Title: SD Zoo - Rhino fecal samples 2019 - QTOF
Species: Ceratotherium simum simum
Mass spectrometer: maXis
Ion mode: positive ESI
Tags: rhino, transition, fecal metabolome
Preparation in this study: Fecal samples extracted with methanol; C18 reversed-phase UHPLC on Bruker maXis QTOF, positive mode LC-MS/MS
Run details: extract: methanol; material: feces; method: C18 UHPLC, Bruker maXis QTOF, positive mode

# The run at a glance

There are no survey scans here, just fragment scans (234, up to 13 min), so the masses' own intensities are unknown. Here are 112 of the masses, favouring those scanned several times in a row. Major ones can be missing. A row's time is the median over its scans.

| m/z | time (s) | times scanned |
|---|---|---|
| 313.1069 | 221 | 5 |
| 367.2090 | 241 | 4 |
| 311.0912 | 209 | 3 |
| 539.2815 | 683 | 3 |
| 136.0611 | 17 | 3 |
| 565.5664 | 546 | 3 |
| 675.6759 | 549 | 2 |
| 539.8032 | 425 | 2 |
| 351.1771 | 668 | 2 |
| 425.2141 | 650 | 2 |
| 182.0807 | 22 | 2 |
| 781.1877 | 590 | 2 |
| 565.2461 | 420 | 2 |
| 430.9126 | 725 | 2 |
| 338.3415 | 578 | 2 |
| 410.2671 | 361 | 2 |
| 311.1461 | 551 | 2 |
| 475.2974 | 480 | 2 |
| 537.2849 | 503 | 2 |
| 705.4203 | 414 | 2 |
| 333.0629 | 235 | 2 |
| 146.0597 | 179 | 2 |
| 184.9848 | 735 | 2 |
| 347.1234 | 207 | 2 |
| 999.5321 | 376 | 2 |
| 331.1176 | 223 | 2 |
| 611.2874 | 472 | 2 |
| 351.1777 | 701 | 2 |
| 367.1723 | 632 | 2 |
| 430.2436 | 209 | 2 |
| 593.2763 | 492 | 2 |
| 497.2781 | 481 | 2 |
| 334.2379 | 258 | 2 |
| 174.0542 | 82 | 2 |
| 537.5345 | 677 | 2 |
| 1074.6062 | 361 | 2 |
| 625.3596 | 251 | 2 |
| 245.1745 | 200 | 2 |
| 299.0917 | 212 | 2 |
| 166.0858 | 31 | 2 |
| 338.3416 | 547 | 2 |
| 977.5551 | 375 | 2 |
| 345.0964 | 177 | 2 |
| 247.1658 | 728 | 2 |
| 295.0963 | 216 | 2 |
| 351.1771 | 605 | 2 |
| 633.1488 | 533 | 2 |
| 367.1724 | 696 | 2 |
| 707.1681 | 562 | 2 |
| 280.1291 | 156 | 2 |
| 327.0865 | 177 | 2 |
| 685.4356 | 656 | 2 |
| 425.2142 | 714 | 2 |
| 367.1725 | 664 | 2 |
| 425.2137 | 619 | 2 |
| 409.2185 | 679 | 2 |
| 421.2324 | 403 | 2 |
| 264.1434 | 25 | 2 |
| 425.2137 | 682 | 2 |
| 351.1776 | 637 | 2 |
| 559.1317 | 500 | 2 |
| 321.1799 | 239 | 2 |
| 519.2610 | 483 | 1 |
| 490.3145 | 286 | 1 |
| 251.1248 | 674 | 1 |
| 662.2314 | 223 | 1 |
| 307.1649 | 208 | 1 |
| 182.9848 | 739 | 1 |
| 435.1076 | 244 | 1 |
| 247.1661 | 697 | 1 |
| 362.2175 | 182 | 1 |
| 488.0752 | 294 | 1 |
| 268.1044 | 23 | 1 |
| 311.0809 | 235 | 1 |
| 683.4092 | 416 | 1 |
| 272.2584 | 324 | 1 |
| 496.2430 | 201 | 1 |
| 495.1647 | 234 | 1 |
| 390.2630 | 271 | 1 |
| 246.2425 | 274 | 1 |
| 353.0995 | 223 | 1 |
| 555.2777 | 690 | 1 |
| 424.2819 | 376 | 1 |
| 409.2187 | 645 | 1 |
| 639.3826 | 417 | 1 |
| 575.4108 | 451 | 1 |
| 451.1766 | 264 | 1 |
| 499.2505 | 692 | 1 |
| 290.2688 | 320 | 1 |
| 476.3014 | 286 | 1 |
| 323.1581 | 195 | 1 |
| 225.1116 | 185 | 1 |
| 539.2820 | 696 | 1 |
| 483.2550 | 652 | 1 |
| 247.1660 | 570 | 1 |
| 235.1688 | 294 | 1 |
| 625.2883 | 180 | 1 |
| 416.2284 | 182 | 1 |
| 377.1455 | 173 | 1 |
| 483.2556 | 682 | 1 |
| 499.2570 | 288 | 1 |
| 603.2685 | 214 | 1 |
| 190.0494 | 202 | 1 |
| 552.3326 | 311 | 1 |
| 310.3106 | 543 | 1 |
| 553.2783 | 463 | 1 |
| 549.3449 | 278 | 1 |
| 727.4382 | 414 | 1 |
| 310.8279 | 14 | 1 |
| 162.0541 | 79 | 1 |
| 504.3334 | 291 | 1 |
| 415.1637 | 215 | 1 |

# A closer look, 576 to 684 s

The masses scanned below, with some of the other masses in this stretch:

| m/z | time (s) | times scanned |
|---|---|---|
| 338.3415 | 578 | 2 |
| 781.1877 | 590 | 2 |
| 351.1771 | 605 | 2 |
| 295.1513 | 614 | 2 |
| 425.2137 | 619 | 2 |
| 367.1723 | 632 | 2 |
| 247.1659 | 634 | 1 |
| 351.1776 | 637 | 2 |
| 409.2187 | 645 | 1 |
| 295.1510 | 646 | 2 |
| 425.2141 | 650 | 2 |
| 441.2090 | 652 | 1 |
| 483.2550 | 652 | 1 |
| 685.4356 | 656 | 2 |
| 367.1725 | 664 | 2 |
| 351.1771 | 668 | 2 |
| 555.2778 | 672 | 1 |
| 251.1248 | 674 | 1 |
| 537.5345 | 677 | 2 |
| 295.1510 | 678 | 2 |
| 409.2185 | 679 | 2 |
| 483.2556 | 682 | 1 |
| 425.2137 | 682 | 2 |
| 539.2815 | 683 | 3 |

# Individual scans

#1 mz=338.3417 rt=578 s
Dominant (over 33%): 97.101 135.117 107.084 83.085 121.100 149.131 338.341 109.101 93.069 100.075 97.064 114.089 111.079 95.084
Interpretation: Likely formula C22H43NO ([M+H]+, ion C22H44NO+). Likely class: Fatty Acyls.
Annotated peaks: 338.341 precursor; 149.131 C11H17+; 135.117 C10H15+; 121.100 C9H13+; 114.089 C6H12NO+; 111.079 C7H11O+; 109.101 C8H13+; 107.084 C8H11+; 100.075 C5H10NO+; 97.101 C7H13+; 97.064 C6H9O+; 95.084 C7H11+; 93.069 C7H9+; 83.085 C6H11+

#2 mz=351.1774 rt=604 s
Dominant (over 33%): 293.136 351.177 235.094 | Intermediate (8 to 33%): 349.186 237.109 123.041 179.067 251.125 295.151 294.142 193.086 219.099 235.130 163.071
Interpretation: Likely formula C17H28O6 ([M+Na]+, ion C17H28NaO6+).
Annotated peaks: 351.177 precursor; 235.094 C11H16NaO4+; 219.099 C11H16NaO3+; 193.086 C11H13O3+; 163.071 C8H12NaO2+; 123.041 C5H8NaO2+

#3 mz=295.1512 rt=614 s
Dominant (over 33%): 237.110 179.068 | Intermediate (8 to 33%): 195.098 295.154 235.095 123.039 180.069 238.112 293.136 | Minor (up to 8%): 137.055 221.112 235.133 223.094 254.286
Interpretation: Tentative composition C14H24NaO5+.

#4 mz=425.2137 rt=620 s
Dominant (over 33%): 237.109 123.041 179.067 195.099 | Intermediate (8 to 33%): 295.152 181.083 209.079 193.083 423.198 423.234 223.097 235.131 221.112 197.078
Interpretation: Likely formula C20H34O8 ([M+Na]+, ion C20H34NaO8+).
Annotated peaks: 223.097 C12H15O4+; 221.112 C11H18NaO3+; 209.079 C11H13O4+; 179.067 C8H12NaO3+; 123.041 C5H8NaO2+

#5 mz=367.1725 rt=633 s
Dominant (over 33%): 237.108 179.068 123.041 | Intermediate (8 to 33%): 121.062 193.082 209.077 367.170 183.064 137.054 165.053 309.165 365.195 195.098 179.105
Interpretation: Likely formula C17H28O7 ([M+Na]+, ion C17H28NaO7+). A better scan would help confirm this.
Annotated peaks: 367.170 precursor; 209.077 C9H14NaO4+; 195.098 C9H16NaO3+; 193.082 C9H14NaO3+; 183.064 C9H11O4+; 179.105 C11H15O2+; 165.053 C9H9O3+; 123.041 C5H8NaO2+; 121.062 C6H10NaO+

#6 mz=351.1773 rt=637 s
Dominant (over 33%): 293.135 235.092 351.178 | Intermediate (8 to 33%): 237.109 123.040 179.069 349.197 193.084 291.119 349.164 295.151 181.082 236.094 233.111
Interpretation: Likely formula C17H28O6 ([M+Na]+, ion C17H28NaO6+).
Annotated peaks: 351.178 precursor; 291.119 C14H20NaO5+ (C3H8O lost); 235.092 C11H16NaO4+; 233.111 C12H18NaO3+; 181.082 C8H14NaO3+; 179.069 C10H11O3+; 123.040 C5H8NaO2+

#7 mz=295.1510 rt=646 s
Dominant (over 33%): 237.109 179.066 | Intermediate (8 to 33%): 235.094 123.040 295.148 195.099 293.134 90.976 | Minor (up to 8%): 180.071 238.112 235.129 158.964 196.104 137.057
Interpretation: Tentative composition C14H24NaO5+.
Annotated peaks: 295.148 precursor; 235.129 C12H20NaO3+ (C2H4O2 lost); 235.094 C11H16NaO4+ (C3H8O lost); 179.066 C8H12NaO3+; 123.040 C5H8NaO2+
Chance of each structure for C14H24O5 [M+Na]+: 1,2-bis[(4S)-2,2-dimethyl-1,3-dioxolan-4-yl]but-3-en-2-ol, C=CC(O)(CC1COC(C)(C)O1)C1COC(C)(C)O1, p=16%; other, p=84%

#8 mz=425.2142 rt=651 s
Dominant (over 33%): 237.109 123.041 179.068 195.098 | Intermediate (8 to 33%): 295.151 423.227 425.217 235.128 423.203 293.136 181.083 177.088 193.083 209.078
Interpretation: Likely formula C20H34O8 ([M+Na]+, ion C20H34NaO8+).
Annotated peaks: 293.136 C14H22NaO5+; 235.128 C12H20NaO3+; 181.083 C8H14NaO3+; 177.088 C9H14NaO2+; 123.041 C5H8NaO2+

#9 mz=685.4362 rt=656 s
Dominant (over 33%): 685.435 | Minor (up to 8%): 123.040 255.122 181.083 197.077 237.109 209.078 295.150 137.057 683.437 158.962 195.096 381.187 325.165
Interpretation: Tentative composition C42H63NaO4P+. This ion alone may not settle the call.

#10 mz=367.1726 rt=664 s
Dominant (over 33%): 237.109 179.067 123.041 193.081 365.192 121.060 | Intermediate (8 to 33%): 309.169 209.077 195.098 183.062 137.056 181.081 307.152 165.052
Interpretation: Likely formula C17H28O7 ([M+Na]+, ion C17H28NaO7+). A better scan would help confirm this.
Annotated peaks: 309.169 C17H25O5+; 209.077 C9H14NaO4+; 193.081 C9H14NaO3+; 183.062 C7H12NaO4+; 181.081 C8H14NaO3+; 179.067 C8H12NaO3+; 137.056 C6H10NaO2+; 123.041 C5H8NaO2+; 121.060 C6H10NaO+

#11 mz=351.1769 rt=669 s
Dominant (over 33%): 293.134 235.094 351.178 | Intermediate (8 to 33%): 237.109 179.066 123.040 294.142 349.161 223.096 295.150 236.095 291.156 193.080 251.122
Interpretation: Likely formula C17H28O6 ([M+Na]+, ion C17H28NaO6+).
Annotated peaks: 351.178 precursor; 251.122 C12H20NaO4+; 235.094 C11H16NaO4+; 223.096 C12H15O4+; 179.066 C8H12NaO3+; 123.040 C5H8NaO2+

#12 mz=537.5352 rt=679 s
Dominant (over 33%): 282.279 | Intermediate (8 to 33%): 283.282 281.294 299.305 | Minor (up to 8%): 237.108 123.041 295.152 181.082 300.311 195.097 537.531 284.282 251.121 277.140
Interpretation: [M+H]+ of C34H68N2O2; a weak lead is N-[2-(hexadecanoylamino)ethyl]hexadecanamide, CCCCCCCCCCCCCCCC(=O)NCCNC(=O)CCCCCCCCCCCCCCC or something close to it. Likely class: Fatty Acyls.
Annotated peaks: 537.531 precursor; 299.305 C18H39N2O+; 282.279 C18H36NO+; 281.294 C18H37N2+

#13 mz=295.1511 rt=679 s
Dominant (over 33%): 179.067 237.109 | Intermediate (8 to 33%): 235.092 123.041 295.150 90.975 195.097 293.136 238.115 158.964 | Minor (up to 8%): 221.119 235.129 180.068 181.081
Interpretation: Tentative composition C14H24NaO5+.
Annotated peaks: 295.150 precursor; 235.129 C12H20NaO3+ (C2H4O2 lost); 235.092 C11H16NaO4+ (C3H8O lost); 195.097 C9H16NaO3+; 181.081 C8H14NaO3+; 179.067 C8H12NaO3+; 123.041 C5H8NaO2+
Chance of each structure for C14H24O5 [M+Na]+: 1,2-bis[(4S)-2,2-dimethyl-1,3-dioxolan-4-yl]but-3-en-2-ol, C=CC(O)(CC1COC(C)(C)O1)C1COC(C)(C)O1, p=16%; other, p=84%

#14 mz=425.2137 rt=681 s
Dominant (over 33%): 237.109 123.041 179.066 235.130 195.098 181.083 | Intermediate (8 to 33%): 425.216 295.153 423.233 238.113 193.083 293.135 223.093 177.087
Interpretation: Likely formula C20H34O8 ([M+Na]+, ion C20H34NaO8+).
Annotated peaks: 425.216 precursor; 295.153 C16H23O5+; 293.135 C14H22NaO5+; 223.093 C10H16NaO4+; 195.098 C9H16NaO3+; 193.083 C9H14NaO3+; 181.083 C8H14NaO3+; 179.066 C8H12NaO3+; 177.087 C9H14NaO2+; 123.041 C5H8NaO2+

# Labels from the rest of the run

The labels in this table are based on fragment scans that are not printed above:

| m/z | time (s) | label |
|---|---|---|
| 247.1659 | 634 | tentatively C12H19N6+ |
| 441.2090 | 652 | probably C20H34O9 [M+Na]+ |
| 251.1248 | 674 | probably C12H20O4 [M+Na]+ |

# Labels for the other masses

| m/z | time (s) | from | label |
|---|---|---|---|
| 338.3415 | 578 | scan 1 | probably C22H43NO [M+H]+ |
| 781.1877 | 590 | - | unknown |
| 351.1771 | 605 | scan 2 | probably C17H28O6 [M+Na]+ |
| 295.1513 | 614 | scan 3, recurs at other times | tentatively C14H24NaO5+ (perhaps background, or a peak's tail) |
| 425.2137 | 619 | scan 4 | probably C20H34O8 [M+Na]+ |
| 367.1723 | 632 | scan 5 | probably C17H28O7 [M+Na]+ |
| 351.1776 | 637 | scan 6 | probably C17H28O6 [M+Na]+ |
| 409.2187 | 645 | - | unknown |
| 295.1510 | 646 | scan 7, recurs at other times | tentatively C14H24NaO5+ (perhaps background, or a peak's tail) |
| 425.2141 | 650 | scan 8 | probably C20H34O8 [M+Na]+ |
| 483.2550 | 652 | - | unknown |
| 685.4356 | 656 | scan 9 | tentatively C42H63NaO4P+ |
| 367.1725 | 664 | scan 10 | probably C17H28O7 [M+Na]+ |
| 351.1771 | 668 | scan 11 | probably C17H28O6 [M+Na]+ |
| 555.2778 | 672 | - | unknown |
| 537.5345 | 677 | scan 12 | tentatively N-[2-(hexadecanoylamino)ethyl]hexadecanamide or an isomer, C34H68N2O2 [M+H]+, usually a lab contaminant |
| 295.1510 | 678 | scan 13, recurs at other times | tentatively C14H24NaO5+ (perhaps background, or a peak's tail) |
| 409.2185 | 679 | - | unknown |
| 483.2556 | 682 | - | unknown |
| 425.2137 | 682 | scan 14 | probably C20H34O8 [M+Na]+ |
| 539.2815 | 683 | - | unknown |